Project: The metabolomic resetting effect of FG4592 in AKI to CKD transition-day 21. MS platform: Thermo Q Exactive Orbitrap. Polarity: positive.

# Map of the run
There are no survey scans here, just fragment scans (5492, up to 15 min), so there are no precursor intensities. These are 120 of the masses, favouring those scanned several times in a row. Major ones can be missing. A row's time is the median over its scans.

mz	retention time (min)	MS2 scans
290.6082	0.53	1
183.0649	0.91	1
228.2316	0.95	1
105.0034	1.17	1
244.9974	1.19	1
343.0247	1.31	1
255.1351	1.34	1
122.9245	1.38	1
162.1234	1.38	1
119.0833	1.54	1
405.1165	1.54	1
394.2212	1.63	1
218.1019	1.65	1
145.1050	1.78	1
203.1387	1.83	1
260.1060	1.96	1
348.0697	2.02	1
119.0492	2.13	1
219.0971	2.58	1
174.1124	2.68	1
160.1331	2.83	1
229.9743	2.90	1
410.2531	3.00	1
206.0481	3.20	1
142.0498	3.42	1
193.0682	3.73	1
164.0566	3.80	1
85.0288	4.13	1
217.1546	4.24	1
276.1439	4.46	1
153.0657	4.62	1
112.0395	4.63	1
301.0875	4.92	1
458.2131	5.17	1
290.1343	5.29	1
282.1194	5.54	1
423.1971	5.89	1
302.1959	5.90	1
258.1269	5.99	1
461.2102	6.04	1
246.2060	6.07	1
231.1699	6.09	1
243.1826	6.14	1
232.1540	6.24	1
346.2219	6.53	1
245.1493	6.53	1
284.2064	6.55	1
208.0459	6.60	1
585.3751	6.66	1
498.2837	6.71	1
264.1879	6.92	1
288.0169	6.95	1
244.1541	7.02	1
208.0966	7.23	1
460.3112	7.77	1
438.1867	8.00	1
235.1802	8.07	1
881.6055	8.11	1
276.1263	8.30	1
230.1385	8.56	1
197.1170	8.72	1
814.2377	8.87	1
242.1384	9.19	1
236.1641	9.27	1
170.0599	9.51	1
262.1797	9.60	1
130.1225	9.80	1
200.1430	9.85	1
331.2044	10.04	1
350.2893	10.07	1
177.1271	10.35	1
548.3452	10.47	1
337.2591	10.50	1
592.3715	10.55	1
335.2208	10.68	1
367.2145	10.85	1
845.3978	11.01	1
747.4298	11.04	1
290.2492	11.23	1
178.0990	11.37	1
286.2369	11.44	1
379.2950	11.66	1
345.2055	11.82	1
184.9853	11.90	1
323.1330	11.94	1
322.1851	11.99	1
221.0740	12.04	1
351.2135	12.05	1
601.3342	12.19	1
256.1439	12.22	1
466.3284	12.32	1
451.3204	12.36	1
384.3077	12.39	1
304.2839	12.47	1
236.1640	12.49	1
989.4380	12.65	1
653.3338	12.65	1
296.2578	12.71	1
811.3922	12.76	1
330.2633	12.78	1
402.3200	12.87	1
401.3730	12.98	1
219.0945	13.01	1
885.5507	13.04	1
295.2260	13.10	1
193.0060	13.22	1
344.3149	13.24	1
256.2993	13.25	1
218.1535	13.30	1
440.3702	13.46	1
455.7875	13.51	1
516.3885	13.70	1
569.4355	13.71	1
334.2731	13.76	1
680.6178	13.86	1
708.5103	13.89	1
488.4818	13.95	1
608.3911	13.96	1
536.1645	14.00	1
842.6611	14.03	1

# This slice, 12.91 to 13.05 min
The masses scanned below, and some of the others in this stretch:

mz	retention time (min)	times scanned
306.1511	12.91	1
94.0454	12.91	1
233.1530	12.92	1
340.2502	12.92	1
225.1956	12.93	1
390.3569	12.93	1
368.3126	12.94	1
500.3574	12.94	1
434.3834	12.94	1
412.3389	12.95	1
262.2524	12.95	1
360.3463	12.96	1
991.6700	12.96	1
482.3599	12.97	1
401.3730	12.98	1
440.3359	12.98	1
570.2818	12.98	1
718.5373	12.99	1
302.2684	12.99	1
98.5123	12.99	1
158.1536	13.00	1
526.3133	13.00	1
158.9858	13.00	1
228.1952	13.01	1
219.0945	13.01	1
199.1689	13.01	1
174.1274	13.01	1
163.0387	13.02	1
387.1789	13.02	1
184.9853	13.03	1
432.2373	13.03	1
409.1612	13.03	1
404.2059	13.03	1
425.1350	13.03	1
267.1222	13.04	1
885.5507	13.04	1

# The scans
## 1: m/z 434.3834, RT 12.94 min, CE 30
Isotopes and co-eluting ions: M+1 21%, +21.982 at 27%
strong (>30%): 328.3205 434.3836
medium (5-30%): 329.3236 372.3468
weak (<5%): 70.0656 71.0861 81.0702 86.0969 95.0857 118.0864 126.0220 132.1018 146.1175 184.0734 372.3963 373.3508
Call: Likely formula C24H51NO5 ([M+H]+, ion C24H52NO5+). Likely class: Organonitrogen compounds.
Assigned peaks:
328.3205: C20H42NO2+
372.3468: C22H46NO3+
434.3836: precursor
Structure candidates for C24H51NO5 [M+H]+, most likely first:
CCCCCCCCCCCCCCN(CCOCCO)CCOCCOCCO (in silico): 21%
not listed: 79%

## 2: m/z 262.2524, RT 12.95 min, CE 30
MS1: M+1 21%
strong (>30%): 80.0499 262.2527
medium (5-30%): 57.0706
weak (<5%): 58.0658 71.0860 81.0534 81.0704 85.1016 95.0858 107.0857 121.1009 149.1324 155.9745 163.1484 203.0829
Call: Composition C18H32N+; not identified further. Likely class: Pyridines and derivatives.
Assigned peaks:
57.0706: C4H9+
71.0860: C5H11+
80.0499: C5H6N+
85.1016: C6H13+
262.2527: precursor

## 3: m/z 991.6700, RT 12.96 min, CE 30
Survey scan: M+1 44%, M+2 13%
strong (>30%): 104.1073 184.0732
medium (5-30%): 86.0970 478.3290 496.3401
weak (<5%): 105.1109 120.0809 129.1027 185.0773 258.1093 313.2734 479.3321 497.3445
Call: Composition C48H101N2O14P2+; not identified further. Likely class: Glycerophospholipids.
Assigned peaks:
86.0970: C5H12N+
104.1073: C5H14NO+
184.0732: C5H15NO4P+
478.3290: C24H49NO6P+
496.3401: C24H51NO7P+

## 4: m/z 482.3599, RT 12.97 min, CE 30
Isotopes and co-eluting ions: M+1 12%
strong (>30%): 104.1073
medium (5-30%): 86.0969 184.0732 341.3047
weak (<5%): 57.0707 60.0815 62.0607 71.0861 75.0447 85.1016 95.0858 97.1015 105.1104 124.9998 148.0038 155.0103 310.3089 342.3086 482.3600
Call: C24H52NO6P, seen as [M+H]+: LPC O-16:0. Class: ether lysophosphatidylcholine.
Assigned peaks:
57.0707: C4H9+
60.0815: C3H10N+
71.0861: C5H11+
75.0447: C3H7O2+
85.1016: C6H13+
86.0969: C5H12N+
104.1073: C5H14NO+
124.9998: C2H6O4P+
184.0732: C5H15NO4P+
482.3600: precursor

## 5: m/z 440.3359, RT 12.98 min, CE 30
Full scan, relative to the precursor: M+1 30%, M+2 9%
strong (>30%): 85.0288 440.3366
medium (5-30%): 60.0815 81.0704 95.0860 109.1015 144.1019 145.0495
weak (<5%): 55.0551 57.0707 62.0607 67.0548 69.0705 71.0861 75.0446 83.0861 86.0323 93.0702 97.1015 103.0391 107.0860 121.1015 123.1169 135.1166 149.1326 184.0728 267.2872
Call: Fragments are those of a acylcarnitine. Mass fits CAR 18:2;O, C25H45NO5, as [M+H]+.
Assigned peaks:
60.0815: C3H10N+
67.0548: C5H7+
81.0704: C6H9+
85.0288: C4H5O2+
95.0860: C7H11+
109.1015: C8H13+
121.1015: C9H13+
144.1019: C7H14NO2+
145.0495: C6H9O4+
440.3366: precursor

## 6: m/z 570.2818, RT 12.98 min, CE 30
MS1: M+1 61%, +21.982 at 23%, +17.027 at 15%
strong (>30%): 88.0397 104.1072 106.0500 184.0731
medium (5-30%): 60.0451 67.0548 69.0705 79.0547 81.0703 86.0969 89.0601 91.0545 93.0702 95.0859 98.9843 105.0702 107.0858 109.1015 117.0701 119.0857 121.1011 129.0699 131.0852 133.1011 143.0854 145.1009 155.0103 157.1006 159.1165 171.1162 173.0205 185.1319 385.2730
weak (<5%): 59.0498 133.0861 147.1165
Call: A weak lead: LPS 22:6, C28H44NO9P, [M+H]+.
Assigned peaks:
59.0498: C3H7O+
60.0451: C2H6NO+
67.0548: C5H7+
69.0705: C5H9+
79.0547: C6H7+
81.0703: C6H9+
86.0969: C5H12N+
88.0397: C3H6NO2+
89.0601: C4H9O2+
91.0545: C7H7+
93.0702: C7H9+
95.0859: C7H11+
98.9843: H4O4P+
104.1072: C5H14NO+
105.0702: C8H9+
106.0500: C3H8NO3+
107.0858: C8H11+
109.1015: C8H13+
117.0701: C9H9+
119.0857: C9H11+
121.1011: C9H13+
129.0699: C10H9+
131.0852: C10H11+
133.0861: C6H13O3+
133.1011: C10H13+
143.0854: C11H11+
145.1009: C11H13+
147.1165: C11H15+
155.0103: C3H8O5P+
157.1006: C12H13+
159.1165: C12H15+
171.1162: C13H15+
173.0205: C3H10O6P+
184.0731: C5H15NO4P+

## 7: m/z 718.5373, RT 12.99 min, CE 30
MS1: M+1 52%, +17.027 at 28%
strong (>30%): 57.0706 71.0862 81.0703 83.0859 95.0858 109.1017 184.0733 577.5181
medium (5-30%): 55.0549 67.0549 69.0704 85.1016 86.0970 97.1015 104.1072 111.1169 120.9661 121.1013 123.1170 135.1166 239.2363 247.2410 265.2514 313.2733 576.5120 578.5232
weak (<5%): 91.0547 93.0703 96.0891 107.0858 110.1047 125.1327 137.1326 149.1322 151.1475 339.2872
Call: Composition C39H77NO8P+; not identified further. Likely class: Glycerophospholipids.
Assigned peaks:
55.0549: C4H7+
57.0706: C4H9+
67.0549: C5H7+
69.0704: C5H9+
71.0862: C5H11+
81.0703: C6H9+
83.0859: C6H11+
85.1016: C6H13+
86.0970: C5H12N+
91.0547: C7H7+
93.0703: C7H9+
95.0858: C7H11+
97.1015: C7H13+
104.1072: C5H14NO+
107.0858: C8H11+
109.1017: C8H13+
111.1169: C8H15+
121.1013: C9H13+
123.1170: C9H15+
135.1166: C10H15+
137.1326: C10H17+
149.1322: C11H17+
184.0733: C5H15NO4P+
313.2733: C19H37O3+
576.5120: C33H71NO4P+

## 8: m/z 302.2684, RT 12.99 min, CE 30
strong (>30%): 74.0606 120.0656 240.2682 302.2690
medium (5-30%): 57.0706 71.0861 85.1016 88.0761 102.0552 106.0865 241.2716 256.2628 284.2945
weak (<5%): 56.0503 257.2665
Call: Tentatively CCCCCCCCCCCCCNC(C(=O)O)C(C)O or a related isomer (C17H35NO3, [M+H]+). Likely class: Carboxylic acids and derivatives. The spectrum may be mixed.
Assigned peaks:
56.0503: C3H6N+
57.0706: C4H9+
71.0861: C5H11+
74.0606: C3H8NO+
85.1016: C6H13+
88.0761: C4H10NO+
102.0552: C4H8NO2+
106.0865: C4H12NO2+
120.0656: C4H10NO3+
240.2682: C16H34N+
302.2690: precursor

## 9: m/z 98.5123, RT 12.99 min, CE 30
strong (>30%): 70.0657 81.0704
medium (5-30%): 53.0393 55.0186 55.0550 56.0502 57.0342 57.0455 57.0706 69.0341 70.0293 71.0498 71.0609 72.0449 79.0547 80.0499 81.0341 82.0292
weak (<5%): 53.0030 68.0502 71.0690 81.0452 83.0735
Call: Not annotated.

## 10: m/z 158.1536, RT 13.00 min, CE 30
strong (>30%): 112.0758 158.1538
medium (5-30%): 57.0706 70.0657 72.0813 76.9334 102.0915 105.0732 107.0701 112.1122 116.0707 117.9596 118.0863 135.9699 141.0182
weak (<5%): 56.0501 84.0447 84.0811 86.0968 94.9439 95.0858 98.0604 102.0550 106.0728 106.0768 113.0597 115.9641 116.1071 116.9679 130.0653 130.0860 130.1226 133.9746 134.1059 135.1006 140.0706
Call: Likely formula C9H19NO ([M+H]+, ion C9H20NO+). The spectrum may be mixed.

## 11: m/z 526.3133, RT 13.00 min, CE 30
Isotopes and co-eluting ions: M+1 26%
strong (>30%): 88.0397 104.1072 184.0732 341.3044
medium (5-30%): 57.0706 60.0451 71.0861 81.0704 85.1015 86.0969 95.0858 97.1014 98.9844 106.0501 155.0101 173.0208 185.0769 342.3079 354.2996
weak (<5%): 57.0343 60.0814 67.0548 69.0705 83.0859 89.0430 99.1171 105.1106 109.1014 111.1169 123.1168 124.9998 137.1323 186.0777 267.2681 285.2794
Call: Composition C24H49NO9P+; not identified further. Likely class: Glycerophospholipids.
Assigned peaks:
57.0706: C4H9+
60.0451: C2H6NO+
71.0861: C5H11+
81.0704: C6H9+
83.0859: C6H11+
85.1015: C6H13+
86.0969: C5H12N+
88.0397: C3H6NO2+
95.0858: C7H11+
97.1014: C7H13+
98.9844: H4O4P+
104.1072: C5H14NO+
106.0501: C3H8NO3+
109.1014: C8H13+
155.0101: C3H8O5P+
173.0208: C3H10O6P+
184.0732: C5H15NO4P+

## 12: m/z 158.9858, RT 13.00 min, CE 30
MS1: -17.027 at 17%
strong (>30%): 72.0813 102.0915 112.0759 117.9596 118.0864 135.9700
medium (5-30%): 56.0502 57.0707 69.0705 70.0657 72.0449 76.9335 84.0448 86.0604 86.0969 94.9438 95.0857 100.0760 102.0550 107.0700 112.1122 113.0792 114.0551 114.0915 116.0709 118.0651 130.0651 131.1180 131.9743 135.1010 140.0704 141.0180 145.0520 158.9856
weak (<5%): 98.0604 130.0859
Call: No confident match or formula.

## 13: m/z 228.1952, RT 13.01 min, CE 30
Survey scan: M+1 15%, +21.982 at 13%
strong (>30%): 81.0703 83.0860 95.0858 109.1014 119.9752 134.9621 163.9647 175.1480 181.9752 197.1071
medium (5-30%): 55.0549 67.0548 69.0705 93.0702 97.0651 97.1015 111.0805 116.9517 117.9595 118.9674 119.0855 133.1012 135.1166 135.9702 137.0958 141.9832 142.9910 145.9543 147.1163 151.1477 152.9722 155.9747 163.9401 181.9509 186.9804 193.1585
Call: Composition C13H26NO2+; not identified further.

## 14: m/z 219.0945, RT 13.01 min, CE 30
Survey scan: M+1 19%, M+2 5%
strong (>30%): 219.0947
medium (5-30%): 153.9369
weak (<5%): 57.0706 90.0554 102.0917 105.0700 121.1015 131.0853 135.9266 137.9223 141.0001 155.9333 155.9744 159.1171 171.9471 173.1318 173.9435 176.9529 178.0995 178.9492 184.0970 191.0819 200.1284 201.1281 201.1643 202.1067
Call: Fragments with one fitting formula: 159.1171 C12H15+, 131.0853 C10H11+, 105.0700 C8H9+, 90.0554 C3H8NO2+.

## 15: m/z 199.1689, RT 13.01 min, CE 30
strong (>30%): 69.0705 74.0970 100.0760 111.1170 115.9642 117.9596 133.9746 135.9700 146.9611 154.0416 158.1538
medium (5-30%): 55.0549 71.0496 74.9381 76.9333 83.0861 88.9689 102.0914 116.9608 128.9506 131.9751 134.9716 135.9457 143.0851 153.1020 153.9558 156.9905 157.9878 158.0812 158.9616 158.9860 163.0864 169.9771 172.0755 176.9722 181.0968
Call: Likely formula C12H22O2 ([M+H]+, ion C12H23O2+). Much of the strong signal is not assigned to this ion. The spectrum may be mixed.

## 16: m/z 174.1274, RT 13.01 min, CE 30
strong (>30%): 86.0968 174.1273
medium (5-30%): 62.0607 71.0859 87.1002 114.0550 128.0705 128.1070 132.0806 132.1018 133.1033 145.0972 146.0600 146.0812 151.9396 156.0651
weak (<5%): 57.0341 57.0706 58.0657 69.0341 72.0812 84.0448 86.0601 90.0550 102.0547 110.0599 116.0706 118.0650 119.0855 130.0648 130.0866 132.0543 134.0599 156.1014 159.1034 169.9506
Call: Tentative composition C12H16N+. The spectrum may be mixed.

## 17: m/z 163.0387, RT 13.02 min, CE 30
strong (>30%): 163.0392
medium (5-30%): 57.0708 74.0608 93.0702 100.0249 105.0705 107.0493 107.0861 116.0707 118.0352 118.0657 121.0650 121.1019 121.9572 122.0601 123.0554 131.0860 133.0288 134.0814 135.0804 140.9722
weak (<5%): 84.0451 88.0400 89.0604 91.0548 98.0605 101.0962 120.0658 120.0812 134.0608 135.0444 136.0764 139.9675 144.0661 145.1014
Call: Fragments with one fitting formula: 116.0707 C5H10NO2+, 107.0493 C7H7O+, 98.0605 C5H8NO+, 91.0548 C7H7+, 89.0604 C4H9O2+, 88.0400 C3H6NO2+, 84.0451 C4H6NO+. The spectrum may be mixed.

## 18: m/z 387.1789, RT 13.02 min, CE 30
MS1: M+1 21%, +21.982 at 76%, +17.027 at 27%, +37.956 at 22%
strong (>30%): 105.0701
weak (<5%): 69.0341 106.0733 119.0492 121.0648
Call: Tentatively Cc1ccc(C2OC3COC(c4ccc(C)cc4)OC3C(C(O)CO)O2)cc1 (C22H26O6, [M+H]+).
Assigned peaks:
105.0701: C8H9+
Structure candidates for C22H26O6 [M+H]+, most likely first:
Cc1ccc(C2OC3COC(c4ccc(C)cc4)OC3C(C(O)CO)O2)cc1: 51%
Cc1ccc(C2OCC(C3OC(c4ccc(C)cc4)OC3C(O)CO)O2)cc1: 5%
Cc1ccc(C2OCC(C(O)C(O)C3COC(c4ccc(C)cc4)O3)O2)cc1: 4%
not listed: 40%

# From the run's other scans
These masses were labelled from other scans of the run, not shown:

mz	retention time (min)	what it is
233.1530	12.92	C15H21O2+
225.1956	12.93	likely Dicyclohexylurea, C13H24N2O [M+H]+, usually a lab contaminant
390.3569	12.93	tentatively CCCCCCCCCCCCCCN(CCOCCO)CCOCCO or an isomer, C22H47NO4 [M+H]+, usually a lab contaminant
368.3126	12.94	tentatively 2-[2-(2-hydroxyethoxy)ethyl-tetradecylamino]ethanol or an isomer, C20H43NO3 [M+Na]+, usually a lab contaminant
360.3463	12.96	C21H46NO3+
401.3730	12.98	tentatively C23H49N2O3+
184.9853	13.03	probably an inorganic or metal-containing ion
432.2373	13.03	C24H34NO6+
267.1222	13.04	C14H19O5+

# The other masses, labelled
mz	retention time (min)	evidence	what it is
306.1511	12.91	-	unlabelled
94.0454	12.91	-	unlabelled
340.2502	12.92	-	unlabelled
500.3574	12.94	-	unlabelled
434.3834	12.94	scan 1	probably C24H51NO5 [M+H]+
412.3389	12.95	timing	probably [M+Na]+ of the molecule that gives 390.3569 (tentatively CCCCCCCCCCCCCCN(CCOCCO)CCOCCO or an isomer), usually a lab contaminant
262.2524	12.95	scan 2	C18H32N+
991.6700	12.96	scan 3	C48H101N2O14P2+
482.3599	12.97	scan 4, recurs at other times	putatively LPC O-16:0, C24H52NO6P [M+H]+ (perhaps background, or a peak's tail)
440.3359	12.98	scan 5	CAR 18:2;O, C25H45NO5 [M+H]+
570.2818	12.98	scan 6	tentatively LPS 22:6, C28H44NO9P [M+H]+
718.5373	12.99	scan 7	C39H77NO8P+
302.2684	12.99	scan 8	tentatively CCCCCCCCCCCCCNC(C(=O)O)C(C)O or an isomer, C17H35NO3 [M+H]+ (the spectrum may be mixed)
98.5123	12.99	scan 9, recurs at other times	unlabelled (perhaps background, or a peak's tail)
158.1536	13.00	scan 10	probably C9H19NO [M+H]+ (the spectrum may be mixed)
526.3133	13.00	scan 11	C24H49NO9P+
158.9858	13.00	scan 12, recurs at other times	unlabelled (perhaps background, or a peak's tail)
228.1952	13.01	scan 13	probably C13H26NO2+
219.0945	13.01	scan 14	unlabelled
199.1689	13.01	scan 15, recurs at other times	probably C12H22O2 [M+H]+ (the spectrum may be mixed) (perhaps background, or a peak's tail)
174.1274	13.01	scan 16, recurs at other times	tentatively C12H16N+ (the spectrum may be mixed) (perhaps background, or a peak's tail)
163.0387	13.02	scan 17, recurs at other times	unlabelled (perhaps background, or a peak's tail)
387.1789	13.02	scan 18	tentatively Cc1ccc(C2OC3COC(c4ccc(C)cc4)OC3C(C(O)CO)O2)cc1, C22H26O6 [M+H]+
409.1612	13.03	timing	probably [M+Na]+ of the molecule that gives 387.1789 (C22H26O6)
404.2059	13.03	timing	probably [M+NH4]+ of the molecule that gives 387.1789 (C22H26O6)
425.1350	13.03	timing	probably [M+K]+ of the molecule that gives 387.1789 (C22H26O6)
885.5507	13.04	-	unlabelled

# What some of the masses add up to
- At 12.93 min, 2 masses probably come from one molecule, tentatively CCCCCCCCCCCCCCN(CCOCCO)CCOCCO or an isomer (C22H47NO4), usually a lab contaminant: 390.3569 [M+H]+ and 412.3389 [M+Na]+.
- At 13.02 min, 4 masses probably come from one molecule, tentatively Cc1ccc(C2OC3COC(c4ccc(C)cc4)OC3C(C(O)CO)O2)cc1 (C22H26O6): 387.1789 [M+H]+, 409.1612 [M+Na]+, 404.2059 [M+NH4]+ and 425.1350 [M+K]+.